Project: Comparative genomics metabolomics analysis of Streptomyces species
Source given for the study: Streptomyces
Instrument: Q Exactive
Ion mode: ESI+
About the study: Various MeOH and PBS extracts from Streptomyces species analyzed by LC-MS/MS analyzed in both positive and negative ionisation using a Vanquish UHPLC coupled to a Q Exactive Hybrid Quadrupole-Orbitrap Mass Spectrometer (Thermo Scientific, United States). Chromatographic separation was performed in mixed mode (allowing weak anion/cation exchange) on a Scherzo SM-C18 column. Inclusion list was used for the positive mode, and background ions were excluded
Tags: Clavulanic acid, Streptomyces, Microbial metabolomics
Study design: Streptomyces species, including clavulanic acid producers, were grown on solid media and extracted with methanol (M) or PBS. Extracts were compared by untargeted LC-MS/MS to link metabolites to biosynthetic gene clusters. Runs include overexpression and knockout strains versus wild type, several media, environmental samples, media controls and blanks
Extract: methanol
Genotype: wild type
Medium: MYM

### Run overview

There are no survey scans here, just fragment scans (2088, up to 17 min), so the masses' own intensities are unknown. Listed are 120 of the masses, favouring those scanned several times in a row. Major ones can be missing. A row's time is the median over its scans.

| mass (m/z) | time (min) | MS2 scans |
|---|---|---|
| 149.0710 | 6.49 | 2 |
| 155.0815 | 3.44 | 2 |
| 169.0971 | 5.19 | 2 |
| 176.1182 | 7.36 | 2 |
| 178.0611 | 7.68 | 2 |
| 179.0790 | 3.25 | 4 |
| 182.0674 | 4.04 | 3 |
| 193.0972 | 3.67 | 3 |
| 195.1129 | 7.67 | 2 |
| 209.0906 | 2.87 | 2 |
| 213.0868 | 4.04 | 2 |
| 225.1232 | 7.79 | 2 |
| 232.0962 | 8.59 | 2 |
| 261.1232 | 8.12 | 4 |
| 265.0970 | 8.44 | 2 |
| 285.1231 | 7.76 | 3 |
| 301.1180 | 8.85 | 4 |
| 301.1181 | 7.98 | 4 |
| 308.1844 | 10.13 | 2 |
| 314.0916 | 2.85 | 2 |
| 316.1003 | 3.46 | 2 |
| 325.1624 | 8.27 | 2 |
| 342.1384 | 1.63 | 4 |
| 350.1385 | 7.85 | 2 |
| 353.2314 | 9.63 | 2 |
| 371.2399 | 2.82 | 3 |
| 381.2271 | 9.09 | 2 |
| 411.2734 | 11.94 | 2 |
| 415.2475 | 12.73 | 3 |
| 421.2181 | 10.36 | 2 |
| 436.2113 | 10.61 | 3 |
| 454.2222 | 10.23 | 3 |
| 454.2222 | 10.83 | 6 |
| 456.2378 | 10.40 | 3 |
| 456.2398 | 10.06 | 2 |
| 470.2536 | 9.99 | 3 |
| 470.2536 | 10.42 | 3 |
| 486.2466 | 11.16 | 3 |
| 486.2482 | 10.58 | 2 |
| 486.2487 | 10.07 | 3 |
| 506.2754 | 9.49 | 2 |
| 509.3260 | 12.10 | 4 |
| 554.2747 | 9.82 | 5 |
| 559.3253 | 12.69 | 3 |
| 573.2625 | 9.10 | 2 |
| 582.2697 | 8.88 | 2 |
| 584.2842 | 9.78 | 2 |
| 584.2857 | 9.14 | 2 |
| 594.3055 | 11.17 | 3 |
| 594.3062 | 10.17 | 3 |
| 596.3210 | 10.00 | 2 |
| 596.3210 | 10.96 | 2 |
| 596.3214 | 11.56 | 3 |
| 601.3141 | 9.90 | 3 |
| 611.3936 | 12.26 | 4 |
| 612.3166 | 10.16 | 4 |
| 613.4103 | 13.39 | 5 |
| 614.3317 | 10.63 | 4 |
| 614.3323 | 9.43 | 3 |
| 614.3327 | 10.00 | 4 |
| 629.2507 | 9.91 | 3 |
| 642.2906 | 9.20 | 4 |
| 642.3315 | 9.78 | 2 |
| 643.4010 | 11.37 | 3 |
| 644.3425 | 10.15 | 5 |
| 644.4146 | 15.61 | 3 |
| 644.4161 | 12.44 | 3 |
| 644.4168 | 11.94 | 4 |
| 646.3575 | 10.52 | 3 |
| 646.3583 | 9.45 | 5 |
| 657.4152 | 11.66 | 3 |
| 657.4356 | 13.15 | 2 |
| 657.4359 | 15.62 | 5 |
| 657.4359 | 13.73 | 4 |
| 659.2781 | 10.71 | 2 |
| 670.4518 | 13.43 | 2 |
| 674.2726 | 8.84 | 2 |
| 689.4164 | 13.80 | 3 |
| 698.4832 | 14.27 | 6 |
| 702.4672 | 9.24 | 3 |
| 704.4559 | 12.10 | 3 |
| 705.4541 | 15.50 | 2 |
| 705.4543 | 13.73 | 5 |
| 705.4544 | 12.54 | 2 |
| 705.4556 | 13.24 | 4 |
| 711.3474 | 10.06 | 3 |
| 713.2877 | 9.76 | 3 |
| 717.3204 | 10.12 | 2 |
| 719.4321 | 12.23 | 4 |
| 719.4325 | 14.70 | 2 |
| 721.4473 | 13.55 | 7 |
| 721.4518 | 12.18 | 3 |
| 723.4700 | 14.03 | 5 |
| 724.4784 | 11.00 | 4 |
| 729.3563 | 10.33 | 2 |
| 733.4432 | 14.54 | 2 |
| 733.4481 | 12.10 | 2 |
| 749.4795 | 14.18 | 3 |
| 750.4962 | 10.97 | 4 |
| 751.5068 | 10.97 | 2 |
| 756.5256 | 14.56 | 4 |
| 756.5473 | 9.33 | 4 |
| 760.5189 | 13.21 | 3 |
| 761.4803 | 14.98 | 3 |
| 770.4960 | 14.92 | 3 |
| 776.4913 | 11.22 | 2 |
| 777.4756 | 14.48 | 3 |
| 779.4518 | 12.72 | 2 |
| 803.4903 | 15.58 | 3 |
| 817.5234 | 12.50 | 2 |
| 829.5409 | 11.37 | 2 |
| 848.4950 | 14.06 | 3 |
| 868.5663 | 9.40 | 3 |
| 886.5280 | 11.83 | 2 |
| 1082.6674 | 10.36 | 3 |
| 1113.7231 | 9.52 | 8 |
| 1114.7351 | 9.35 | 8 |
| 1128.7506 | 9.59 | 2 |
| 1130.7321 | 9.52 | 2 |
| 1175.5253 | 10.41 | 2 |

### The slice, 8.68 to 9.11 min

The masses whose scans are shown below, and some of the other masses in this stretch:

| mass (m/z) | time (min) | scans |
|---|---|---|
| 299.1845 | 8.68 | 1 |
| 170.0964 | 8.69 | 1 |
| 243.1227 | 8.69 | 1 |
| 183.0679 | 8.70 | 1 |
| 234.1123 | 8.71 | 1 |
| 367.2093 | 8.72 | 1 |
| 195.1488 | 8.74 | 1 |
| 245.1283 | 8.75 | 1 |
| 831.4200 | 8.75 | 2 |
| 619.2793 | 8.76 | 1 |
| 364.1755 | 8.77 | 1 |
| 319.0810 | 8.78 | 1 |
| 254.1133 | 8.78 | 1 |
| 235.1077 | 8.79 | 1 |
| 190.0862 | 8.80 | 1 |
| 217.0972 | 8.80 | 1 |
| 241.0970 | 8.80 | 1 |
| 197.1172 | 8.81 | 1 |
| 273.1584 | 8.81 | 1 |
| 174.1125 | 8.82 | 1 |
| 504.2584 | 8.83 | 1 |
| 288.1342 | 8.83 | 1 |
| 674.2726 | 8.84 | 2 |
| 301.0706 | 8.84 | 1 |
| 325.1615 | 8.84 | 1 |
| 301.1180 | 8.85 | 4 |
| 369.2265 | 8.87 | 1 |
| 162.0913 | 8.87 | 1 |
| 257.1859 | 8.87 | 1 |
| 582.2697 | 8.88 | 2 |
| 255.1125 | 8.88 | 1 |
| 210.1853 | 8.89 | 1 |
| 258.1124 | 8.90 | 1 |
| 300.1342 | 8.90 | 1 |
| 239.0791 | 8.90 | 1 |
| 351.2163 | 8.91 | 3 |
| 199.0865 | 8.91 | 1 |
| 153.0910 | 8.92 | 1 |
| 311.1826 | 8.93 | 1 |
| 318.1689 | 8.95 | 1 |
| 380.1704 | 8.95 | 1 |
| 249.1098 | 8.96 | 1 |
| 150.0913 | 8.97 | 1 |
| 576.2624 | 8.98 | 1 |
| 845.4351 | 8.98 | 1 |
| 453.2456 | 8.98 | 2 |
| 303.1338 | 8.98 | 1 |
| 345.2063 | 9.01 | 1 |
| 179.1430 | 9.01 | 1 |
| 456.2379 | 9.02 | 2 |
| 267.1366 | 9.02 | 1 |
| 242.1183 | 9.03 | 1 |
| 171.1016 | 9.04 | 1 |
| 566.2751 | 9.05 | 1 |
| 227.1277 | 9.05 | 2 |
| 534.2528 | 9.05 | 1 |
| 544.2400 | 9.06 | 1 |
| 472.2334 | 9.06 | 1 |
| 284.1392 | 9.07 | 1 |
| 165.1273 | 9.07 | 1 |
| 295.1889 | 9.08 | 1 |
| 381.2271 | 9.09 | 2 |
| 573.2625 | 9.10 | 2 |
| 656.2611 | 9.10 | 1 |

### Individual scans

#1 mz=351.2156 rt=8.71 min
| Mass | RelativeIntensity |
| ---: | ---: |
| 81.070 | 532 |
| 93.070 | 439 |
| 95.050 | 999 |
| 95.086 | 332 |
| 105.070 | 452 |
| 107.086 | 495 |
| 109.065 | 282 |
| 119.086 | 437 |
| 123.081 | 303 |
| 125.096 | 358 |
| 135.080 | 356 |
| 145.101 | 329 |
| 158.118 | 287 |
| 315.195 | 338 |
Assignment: Tentative composition C20H31O5+. Confidence 0.64.
Peaks:
- 315.195 C20H27O3+ (loss of 2 H2O)
- 145.101 C11H13+
- 135.080 C9H11O+
- 125.096 C8H13O+
- 123.081 C8H11O+
- 119.086 C9H11+
- 109.065 C7H9O+
- 107.086 C8H11+
- 105.070 C8H9+
- 95.086 C7H11+
- 95.050 C6H7O+
- 93.070 C7H9+
- 81.070 C6H9+

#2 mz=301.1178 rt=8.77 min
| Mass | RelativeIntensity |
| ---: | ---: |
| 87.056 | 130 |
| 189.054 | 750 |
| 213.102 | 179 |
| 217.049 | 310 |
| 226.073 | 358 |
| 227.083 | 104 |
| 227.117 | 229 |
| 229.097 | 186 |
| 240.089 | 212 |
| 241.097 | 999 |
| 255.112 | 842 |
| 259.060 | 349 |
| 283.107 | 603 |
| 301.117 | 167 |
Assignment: Ion C16H17N2O4+, likely [M+H]+ of C16H16N2O4; structure open. Confidence 0.85.
Structure candidates for C16H16N2O4 [M+H]+, most likely first:
- C=CC1=C(C)C(=CC2=NC(=O)C(CCC(=O)O)=C2C)NC1=O, p=0.15
- something else, p=0.85
Peaks:
- 301.117 C16H17N2O4+ precursor
- 255.112 C15H15N2O2+ (loss of CH2O2)
- 241.097 C14H13N2O2+ (loss of C2H4O2)
- 229.097 C13H13N2O2+ (loss of C3H4O2)
- 227.117 C14H15N2O+ (loss of C2H2O3)
- 226.073 C13H10N2O2+•
- 217.049 C12H9O4+ (loss of C4H8N2)
- 213.102 C13H13N2O+ (loss of C3H4O3)
- 189.054 C11H9O3+
- 87.056 C3H7N2O+

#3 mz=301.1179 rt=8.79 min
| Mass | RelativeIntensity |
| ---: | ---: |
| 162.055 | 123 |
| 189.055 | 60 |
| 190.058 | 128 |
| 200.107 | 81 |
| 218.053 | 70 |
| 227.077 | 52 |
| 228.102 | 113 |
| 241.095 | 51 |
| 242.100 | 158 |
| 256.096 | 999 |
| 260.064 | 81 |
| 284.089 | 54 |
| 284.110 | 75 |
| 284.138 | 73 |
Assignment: Reads as metal adduct ion. Confidence 0.52.

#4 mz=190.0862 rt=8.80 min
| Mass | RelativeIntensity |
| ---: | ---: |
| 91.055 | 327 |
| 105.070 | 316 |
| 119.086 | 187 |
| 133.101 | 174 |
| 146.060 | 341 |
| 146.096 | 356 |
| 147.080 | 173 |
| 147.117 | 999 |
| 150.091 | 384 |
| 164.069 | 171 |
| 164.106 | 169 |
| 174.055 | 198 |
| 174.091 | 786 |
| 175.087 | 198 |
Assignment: Tentative composition C11H12NO2+. Confidence 0.86.
Peaks:
- 174.055 C10H8NO2+ (loss of CH4)
- 147.080 C10H11O+ (loss of HNCO)
- 146.096 C10H12N+ (loss of CO2)
- 146.060 C9H8NO+ (loss of C2H4O)
- 119.086 C9H11+ (loss of C2HNO2)
- 105.070 C8H9+ (loss of C3H3NO2)
- 91.055 C7H7+ (loss of C4H5NO2)

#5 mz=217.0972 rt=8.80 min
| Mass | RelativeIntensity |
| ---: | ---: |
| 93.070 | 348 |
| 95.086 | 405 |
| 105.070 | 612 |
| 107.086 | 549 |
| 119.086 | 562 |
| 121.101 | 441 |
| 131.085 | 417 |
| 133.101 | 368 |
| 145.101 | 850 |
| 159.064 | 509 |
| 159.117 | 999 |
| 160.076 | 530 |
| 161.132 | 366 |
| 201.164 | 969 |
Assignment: Ion formula C12H13N2O2+; adduct and structure open. This ion alone may not settle the call. Confidence 0.98.
Peaks:
- 160.076 C10H10NO+ (loss of C2H3NO)
- 145.101 C11H13+ (loss of CN2O2)
- 133.101 C10H13+ (loss of C2N2O2)
- 131.085 C10H11+ (loss of C2H2N2O2)
- 121.101 C9H13+ (loss of C3N2O2)
- 119.086 C9H11+ (loss of C3H2N2O2)
- 107.086 C8H11+
- 105.070 C8H9+
- 93.070 C7H9+

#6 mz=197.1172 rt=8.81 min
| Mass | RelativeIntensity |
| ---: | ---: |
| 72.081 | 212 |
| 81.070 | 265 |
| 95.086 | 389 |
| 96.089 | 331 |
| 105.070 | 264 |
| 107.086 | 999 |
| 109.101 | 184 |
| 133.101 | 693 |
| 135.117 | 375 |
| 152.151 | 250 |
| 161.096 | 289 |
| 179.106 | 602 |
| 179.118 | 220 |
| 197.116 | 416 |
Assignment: Precursor loses H2O to 179.106, 2 H2O to 161.096, CH2O2 + H2O to 133.101. Fragments with one fitting formula: 135.117 C10H15+, 133.101 C10H13+, 109.101 C8H13+, 107.086 C8H11+, 105.070 C8H9+, 95.086 C7H11+, 81.070 C6H9+, 72.081 C4H10N+. No formula scored well. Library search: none.

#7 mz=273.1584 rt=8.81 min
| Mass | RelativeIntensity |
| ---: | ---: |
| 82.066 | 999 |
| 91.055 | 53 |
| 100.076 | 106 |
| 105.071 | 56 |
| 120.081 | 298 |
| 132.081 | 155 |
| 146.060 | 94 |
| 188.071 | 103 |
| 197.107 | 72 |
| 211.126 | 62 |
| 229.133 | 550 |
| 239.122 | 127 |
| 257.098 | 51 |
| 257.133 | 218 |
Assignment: Fragments with one fitting formula: 146.060 C9H8NO+, 132.081 C9H10N+, 120.081 C8H10N+, 105.071 C8H9+, 100.076 C5H10NO+, 91.055 C7H7+, 82.066 C5H8N+. No formula scored well. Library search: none.

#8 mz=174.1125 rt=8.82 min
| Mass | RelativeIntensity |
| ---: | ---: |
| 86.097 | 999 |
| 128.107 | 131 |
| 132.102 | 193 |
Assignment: [M+H]+ of C8H15NO3; a weak lead is N-acetyl-l-leucine, CC(=O)NC(CC(C)C)C(=O)O or something close to it. Confidence 0.57. Likely class: Carboxylic acids and derivatives.
Peaks:
- 132.102 C6H14NO2+ (loss of C2H2O)
- 128.107 C7H14NO+ (loss of CH2O2)
- 86.097 C5H12N+ (loss of C3H4O3)

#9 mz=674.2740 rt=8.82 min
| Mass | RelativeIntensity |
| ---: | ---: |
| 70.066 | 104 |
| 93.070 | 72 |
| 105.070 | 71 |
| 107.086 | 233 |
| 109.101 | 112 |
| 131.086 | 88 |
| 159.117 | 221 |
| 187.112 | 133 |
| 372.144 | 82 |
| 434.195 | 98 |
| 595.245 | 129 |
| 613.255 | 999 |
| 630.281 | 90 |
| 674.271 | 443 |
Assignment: Fragments with one fitting formula: 159.117 C12H15+, 131.086 C10H11+, 109.101 C8H13+, 107.086 C8H11+, 105.070 C8H9+, 93.070 C7H9+, 70.066 C4H8N+. No formula scored well. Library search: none.

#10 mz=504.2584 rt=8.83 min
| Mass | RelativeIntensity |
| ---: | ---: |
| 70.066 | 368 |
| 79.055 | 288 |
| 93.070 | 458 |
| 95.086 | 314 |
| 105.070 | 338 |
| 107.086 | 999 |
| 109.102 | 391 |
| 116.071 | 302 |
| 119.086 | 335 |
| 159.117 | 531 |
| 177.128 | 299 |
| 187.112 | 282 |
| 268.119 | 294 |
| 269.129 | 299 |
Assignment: Ion C27H38NO8+, likely [M+H]+ of C27H37NO8; structure open. Confidence 0.78.
Structure candidates for C27H37NO8 [M+H]+, most likely first:
- COC1CCC=C(C)C(=O)NC2=CC(=O)C(O)=C(C2=O)C2OC(C(C)C=C(C)C1O)C(OC)CC2C, p=0.29
- something else, p=0.71
Peaks:
- 268.119 C13H18NO5+
- 187.112 C13H15O+
- 177.128 C12H17O+
- 159.117 C12H15+
- 119.086 C9H11+
- 116.071 C5H10NO2+
- 109.102 C8H13+
- 107.086 C8H11+
- 105.070 C8H9+
- 95.086 C7H11+
- 93.070 C7H9+
- 79.055 C6H7+
- 70.066 C4H8N+

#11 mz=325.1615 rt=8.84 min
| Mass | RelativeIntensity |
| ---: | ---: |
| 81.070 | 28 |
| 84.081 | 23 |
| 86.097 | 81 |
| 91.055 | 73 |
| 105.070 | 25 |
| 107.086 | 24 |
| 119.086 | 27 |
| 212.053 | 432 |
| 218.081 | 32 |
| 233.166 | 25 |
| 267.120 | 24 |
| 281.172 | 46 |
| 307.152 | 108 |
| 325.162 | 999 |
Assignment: Precursor loses H2O to 307.152, CO2 to 281.172. Fragments with one fitting formula: 119.086 C9H11+, 107.086 C8H11+, 105.070 C8H9+, 91.055 C7H7+, 86.097 C5H12N+, 84.081 C5H10N+, 81.070 C6H9+. No formula scored well. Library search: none.

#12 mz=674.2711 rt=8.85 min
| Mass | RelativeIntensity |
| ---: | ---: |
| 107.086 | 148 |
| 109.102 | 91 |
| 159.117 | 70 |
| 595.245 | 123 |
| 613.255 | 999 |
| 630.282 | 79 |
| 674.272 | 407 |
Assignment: Fragments with one fitting formula: 159.117 C12H15+, 109.102 C8H13+, 107.086 C8H11+. Tentative formulas, best first: C23H48NO21+, score 0.31. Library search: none.

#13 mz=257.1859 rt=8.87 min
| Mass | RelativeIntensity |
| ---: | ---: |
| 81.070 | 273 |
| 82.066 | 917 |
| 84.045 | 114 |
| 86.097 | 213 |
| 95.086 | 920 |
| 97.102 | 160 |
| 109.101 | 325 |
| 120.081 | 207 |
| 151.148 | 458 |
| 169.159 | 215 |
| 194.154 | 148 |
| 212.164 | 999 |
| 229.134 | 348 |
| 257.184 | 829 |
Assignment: Precursor loses CH3NO to 212.164. Tentative formulas, best first: C13H25N2O3+, score 0.79. If right, neutral C13H24N2O3, [M+H]+. If C13H25N2O3+: assigned product ions: 212.164 C12H22NO2+, 194.154 C12H20NO+, 169.159 C11H21O+, 151.148 C11H19+, 120.081 C8H10N+, 109.101 C8H13+, 97.102 C7H13+, 95.086 C7H11+, 86.097 C5H12N+, 84.045 C4H6NO+, 82.066 C5H8N+, 81.070 C6H9+. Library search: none.

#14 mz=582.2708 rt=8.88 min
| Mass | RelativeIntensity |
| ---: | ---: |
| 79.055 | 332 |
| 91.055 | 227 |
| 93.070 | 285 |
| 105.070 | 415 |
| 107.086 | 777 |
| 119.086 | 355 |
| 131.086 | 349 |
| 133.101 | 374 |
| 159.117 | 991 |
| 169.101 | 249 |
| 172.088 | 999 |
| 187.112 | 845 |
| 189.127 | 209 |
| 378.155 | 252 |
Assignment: Fragments with one fitting formula: 169.101 C13H13+, 159.117 C12H15+, 133.101 C10H13+, 131.086 C10H11+, 119.086 C9H11+, 107.086 C8H11+, 105.070 C8H9+, 93.070 C7H9+, 91.055 C7H7+, 79.055 C6H7+. Tentative formulas, best first: C32H40NO9+, score 0.23. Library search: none.

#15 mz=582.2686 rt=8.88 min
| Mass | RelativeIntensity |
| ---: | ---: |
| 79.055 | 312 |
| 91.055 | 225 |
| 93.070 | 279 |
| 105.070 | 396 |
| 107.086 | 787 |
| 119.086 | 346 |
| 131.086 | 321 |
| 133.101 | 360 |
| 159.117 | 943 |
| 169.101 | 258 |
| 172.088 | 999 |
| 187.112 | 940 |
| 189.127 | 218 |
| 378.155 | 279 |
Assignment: Fragments with one fitting formula: 169.101 C13H13+, 159.117 C12H15+, 133.101 C10H13+, 131.086 C10H11+, 119.086 C9H11+, 107.086 C8H11+, 105.070 C8H9+, 93.070 C7H9+, 91.055 C7H7+, 79.055 C6H7+. Tentative formulas, best first: C32H40NO9+, score 0.23. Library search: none.

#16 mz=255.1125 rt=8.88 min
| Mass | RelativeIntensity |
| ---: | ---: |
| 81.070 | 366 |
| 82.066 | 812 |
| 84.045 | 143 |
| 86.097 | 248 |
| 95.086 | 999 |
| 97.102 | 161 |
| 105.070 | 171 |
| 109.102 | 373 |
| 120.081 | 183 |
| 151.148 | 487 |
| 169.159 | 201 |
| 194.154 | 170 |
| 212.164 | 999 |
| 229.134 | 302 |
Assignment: Ion formula C15H15N2O2+; adduct and structure open. A better scan would help confirm this.

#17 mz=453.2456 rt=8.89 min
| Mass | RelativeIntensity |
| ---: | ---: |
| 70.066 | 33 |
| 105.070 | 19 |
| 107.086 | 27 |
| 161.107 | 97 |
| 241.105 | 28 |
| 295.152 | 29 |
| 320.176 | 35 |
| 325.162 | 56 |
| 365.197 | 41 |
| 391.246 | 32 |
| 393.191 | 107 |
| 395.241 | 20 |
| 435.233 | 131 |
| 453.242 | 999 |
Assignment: Fragments with one fitting formula: 161.107 C10H13N2+, 107.086 C8H11+, 105.070 C8H9+. No formula scored well. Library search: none.

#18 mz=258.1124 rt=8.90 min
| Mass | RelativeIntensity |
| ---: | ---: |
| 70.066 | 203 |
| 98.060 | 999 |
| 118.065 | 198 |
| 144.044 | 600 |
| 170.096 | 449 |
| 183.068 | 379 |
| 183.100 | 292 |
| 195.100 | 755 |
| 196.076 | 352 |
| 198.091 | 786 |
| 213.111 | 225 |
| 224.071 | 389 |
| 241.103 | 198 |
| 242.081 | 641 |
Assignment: Tentative composition C15H16NO3+. Confidence 0.78.
Peaks:
- 242.081 C14H12NO3+ (loss of CH4)
- 224.071 C14H10NO2+
- 198.091 C13H12NO+ (loss of C2H4O2)
- 196.076 C13H10NO+ (loss of C2H6O2)
- 183.068 C12H9NO+•
- 170.096 C12H12N+ (loss of C3H4O3)
- 144.044 C9H6NO+
- 118.065 C8H8N+
- 98.060 C5H8NO+
- 70.066 C4H8N+

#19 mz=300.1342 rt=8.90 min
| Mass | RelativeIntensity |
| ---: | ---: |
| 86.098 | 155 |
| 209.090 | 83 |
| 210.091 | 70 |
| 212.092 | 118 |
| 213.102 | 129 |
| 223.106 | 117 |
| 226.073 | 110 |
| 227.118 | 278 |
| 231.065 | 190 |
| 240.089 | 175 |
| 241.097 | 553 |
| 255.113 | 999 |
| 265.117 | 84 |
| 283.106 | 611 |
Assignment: Ion C16H18N3O3+, likely [M+H]+ of C16H17N3O3; structure open. Confidence 0.83.
Peaks:
- 255.113 C15H15N2O2+ (loss of CH3NO)
- 241.097 C14H13N2O2+ (loss of C2H5NO)
- 240.089 C14H12N2O2+•
- 231.065 C11H9N3O3+•
- 227.118 C14H15N2O+ (loss of C2H3NO2)
- 213.102 C13H13N2O+ (loss of C3H5NO2)

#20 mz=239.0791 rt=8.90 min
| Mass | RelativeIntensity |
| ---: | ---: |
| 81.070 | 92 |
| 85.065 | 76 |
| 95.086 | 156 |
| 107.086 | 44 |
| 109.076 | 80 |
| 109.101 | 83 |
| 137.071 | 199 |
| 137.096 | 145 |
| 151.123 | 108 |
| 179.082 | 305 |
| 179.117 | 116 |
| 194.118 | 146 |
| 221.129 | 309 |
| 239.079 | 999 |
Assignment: Ion formula C12H12N2NaO2+; adduct and structure open. This ion alone may not settle the call.

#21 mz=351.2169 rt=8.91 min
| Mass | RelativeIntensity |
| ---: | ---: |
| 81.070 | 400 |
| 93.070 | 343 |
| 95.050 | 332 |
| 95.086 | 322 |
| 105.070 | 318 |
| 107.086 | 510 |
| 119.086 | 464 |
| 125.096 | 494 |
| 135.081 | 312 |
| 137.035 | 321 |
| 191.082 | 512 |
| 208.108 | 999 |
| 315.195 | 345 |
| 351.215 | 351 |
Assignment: Fragments with one fitting formula: 135.081 C9H11O+, 125.096 C8H13O+, 119.086 C9H11+, 107.086 C8H11+, 105.070 C8H9+, 95.086 C7H11+, 95.050 C6H7O+, 93.070 C7H9+, 81.070 C6H9+. No formula scored well. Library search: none.

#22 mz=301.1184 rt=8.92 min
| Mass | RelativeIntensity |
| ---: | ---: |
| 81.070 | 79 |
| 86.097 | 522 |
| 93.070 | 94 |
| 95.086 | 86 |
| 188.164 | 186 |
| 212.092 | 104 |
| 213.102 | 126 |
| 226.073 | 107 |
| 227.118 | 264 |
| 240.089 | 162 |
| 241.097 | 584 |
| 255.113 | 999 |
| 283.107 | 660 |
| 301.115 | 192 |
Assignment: Ion C16H17N2O4+, likely [M+H]+ of C16H16N2O4; structure open. A better scan would help confirm this. Confidence 0.73.
Structure candidates for C16H16N2O4 [M+H]+, most likely first:
- C#CCCC(=O)NC(Cc1c[nH]c2ccc(O)cc12)C(=O)O (in silico), p=0.07
- O=C(O)C(Cc1c[nH]c2ccc(O)cc12)NCc1ccco1, p=0.05
- something else, p=0.88
Peaks:
- 255.113 C15H15N2O2+ (loss of CH2O2)
- 241.097 C14H13N2O2+ (loss of C2H4O2)
- 240.089 C14H12N2O2+•
- 227.118 C14H15N2O+ (loss of C2H2O3)
- 226.073 C13H10N2O2+•
- 213.102 C13H13N2O+ (loss of C3H4O3)
- 212.092 C10H14NO4+ (loss of C6H3N)
- 95.086 C7H11+
- 93.070 C7H9+
- 81.070 C6H9+

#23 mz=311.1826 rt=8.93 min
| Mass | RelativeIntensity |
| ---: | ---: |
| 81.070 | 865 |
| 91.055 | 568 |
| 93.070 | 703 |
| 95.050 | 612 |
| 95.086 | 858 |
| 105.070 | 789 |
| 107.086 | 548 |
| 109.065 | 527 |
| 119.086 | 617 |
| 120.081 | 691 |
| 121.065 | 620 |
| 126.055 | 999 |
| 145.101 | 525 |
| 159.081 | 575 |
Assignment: Fragments with one fitting formula: 145.101 C11H13+, 120.081 C8H10N+, 119.086 C9H11+, 109.065 C7H9O+, 107.086 C8H11+, 105.070 C8H9+, 95.086 C7H11+, 95.050 C6H7O+, 93.070 C7H9+, 91.055 C7H7+, 81.070 C6H9+. No formula scored well. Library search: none.

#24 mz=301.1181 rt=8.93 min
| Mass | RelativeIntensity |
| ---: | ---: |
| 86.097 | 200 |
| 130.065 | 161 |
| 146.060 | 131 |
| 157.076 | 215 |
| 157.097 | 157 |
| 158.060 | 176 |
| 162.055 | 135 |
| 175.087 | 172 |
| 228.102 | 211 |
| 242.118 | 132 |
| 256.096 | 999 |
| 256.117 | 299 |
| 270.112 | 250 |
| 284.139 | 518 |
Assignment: Ion C16H17N2O4+, likely [M+H]+ of C16H16N2O4; structure open. Confidence 0.79.
Structure candidates for C16H16N2O4 [M+H]+, most likely first:
- C#CCCC(=O)NC(Cc1c[nH]c2ccc(O)cc12)C(=O)O (in silico), p=0.10
- O=C(O)C(Cc1c[nH]c2ccc(O)cc12)NCc1ccco1, p=0.07
- something else, p=0.83
Peaks:
- 256.096 C15H14NO3+ (loss of CH3NO)
- 242.118 C15H16NO2+ (loss of CHNO2)
- 228.102 C14H14NO2+ (loss of C2H3NO2)
- 175.087 C10H11N2O+
- 162.055 C9H8NO2+
- 158.060 C10H8NO+
- 157.076 C10H9N2+
- 146.060 C9H8NO+
- 130.065 C9H8N+

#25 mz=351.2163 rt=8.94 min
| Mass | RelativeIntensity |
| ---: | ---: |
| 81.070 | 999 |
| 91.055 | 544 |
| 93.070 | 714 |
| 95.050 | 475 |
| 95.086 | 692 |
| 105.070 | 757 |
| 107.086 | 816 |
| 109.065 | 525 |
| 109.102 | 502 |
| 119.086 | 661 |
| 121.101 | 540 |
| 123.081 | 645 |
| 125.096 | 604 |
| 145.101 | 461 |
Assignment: Fragments with one fitting formula: 145.101 C11H13+, 125.096 C8H13O+, 123.081 C8H11O+, 121.101 C9H13+, 119.086 C9H11+, 109.102 C8H13+, 109.065 C7H9O+, 107.086 C8H11+, 105.070 C8H9+, 95.086 C7H11+, 95.050 C6H7O+, 93.070 C7H9+, 91.055 C7H7+, 81.070 C6H9+. No formula scored well. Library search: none.

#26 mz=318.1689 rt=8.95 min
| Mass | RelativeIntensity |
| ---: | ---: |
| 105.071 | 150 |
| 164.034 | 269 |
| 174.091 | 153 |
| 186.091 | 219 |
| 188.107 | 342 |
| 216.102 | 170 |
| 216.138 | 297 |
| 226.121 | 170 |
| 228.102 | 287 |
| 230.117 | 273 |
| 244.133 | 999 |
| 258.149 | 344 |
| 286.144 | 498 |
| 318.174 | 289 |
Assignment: Precursor loses CH4O to 286.144, C2H4O2 to 258.149. Tentative formulas, best first: C18H24NO4+, score 0.19. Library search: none.

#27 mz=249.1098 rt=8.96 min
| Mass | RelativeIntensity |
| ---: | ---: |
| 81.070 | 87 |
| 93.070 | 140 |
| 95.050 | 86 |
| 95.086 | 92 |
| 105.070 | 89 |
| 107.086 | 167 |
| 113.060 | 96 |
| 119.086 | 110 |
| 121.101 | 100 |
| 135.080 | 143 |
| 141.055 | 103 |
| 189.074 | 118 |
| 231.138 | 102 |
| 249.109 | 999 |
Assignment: Tentative composition C12H18NaO4+. Confidence 0.57.
Peaks:
- 249.109 C12H18NaO4+ precursor
- 141.055 C7H9O3+
- 135.080 C9H11O+
- 121.101 C9H13+
- 119.086 C9H11+
- 113.060 C6H9O2+
- 107.086 C8H11+
- 105.070 C8H9+
- 95.086 C7H11+
- 95.050 C6H7O+
- 93.070 C7H9+
- 81.070 C6H9+

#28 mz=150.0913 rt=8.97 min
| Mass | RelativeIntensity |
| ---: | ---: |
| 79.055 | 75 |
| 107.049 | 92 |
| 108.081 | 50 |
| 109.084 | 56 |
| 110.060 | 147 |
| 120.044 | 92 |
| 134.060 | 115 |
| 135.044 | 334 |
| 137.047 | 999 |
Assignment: Tentative composition C9H12NO+. Some main peaks are unassigned, so the spectrum may be mixed.

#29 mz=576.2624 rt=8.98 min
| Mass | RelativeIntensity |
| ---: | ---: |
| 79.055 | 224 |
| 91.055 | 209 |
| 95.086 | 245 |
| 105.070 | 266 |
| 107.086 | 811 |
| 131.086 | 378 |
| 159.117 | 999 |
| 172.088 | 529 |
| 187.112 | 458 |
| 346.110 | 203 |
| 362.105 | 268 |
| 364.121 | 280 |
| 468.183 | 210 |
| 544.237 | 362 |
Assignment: Precursor loses CH4O to 544.237. Fragments with one fitting formula: 159.117 C12H15+, 131.086 C10H11+, 107.086 C8H11+, 105.070 C8H9+, 95.086 C7H11+, 91.055 C7H7+, 79.055 C6H7+. Tentative formulas, best first: C30H42NO8S+, score 0.16. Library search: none.

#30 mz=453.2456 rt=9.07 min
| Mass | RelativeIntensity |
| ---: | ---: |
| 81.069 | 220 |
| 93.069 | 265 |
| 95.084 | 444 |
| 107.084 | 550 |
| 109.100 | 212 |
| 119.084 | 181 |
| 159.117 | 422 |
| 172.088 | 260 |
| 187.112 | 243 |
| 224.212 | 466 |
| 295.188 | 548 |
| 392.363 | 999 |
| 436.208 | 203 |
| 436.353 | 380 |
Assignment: Tentative composition C20H33N6O6+. A better scan would help confirm this.

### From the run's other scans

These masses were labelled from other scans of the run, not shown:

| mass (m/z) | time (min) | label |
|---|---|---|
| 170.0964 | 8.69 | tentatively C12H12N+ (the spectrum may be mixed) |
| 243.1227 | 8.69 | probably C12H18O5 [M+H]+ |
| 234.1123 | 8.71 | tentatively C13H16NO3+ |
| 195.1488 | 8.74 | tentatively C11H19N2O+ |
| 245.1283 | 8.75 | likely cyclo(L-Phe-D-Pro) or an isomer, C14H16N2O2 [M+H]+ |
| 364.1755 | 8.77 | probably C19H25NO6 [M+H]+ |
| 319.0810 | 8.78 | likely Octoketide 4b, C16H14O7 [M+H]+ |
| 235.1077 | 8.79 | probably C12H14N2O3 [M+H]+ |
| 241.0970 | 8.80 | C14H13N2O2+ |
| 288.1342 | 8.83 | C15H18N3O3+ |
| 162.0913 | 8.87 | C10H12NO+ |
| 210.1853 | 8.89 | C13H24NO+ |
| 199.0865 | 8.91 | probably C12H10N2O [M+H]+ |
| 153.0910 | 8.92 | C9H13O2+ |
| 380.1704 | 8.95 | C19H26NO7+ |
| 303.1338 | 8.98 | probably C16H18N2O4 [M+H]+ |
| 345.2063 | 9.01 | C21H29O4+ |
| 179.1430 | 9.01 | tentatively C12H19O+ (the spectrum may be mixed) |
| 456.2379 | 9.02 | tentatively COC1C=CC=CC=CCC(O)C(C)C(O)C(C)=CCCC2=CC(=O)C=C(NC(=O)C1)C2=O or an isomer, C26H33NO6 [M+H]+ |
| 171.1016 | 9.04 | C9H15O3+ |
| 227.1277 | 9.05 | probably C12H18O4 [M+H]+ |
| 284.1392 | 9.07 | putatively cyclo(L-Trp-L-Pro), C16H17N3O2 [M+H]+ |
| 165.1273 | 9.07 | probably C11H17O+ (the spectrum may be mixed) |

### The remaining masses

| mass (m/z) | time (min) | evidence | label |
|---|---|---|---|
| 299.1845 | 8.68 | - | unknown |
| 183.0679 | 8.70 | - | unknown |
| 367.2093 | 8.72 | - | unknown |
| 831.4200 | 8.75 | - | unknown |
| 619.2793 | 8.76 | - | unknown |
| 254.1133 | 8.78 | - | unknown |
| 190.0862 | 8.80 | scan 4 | tentatively C11H12NO2+ |
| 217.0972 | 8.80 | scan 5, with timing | probably [M+H-H2O]+ of the molecule that gives 235.1077 (C12H14N2O3) |
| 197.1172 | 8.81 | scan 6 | unknown |
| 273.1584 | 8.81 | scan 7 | unknown |
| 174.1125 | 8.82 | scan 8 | tentatively N-acetyl-l-leucine or an isomer, C8H15NO3 [M+H]+ |
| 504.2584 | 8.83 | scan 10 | probably C27H37NO8 [M+H]+ |
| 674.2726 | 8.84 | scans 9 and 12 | unknown |
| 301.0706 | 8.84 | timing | probably [M+H-H2O]+ of the molecule that gives 319.0810 (likely Octoketide 4b) |
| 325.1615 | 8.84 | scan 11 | unknown |
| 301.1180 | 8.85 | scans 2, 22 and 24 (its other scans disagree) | probably C16H16N2O4 [M+H]+ |
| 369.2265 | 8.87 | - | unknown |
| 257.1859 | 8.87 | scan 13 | unknown |
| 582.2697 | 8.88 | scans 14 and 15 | unknown |
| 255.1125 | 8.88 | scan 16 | probably C15H15N2O2+ |
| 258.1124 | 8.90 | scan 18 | tentatively C15H16NO3+ |
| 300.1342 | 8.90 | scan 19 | probably C16H17N3O3 [M+H]+ |
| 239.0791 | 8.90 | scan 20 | probably C12H12N2NaO2+ |
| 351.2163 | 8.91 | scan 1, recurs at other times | tentatively C20H31O5+ (perhaps background, or a peak's tail) |
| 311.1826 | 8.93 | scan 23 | unknown |
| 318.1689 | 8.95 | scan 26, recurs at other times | unknown (perhaps background, or a peak's tail) |
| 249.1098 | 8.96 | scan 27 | tentatively C12H18NaO4+ |
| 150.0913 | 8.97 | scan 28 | tentatively C9H12NO+ (the spectrum may be mixed) |
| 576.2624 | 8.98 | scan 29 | unknown |
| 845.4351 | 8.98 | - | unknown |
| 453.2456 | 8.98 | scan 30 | tentatively C20H33N6O6+ |
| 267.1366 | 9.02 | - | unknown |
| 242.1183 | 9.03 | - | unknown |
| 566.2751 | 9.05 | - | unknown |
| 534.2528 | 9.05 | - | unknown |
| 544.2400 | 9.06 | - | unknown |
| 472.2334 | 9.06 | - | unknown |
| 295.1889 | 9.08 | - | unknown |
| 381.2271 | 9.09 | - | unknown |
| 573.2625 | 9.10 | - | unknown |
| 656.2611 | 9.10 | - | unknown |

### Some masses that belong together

- At 8.78 min, 2 masses probably come from one molecule, likely Octoketide 4b (C16H14O7): 319.0810 [M+H]+ and 301.0706 [M+H-H2O]+.
- At 8.79 min, 2 masses probably come from one molecule, C12H14N2O3: 235.1077 [M+H]+ and 217.0972 [M+H-H2O]+.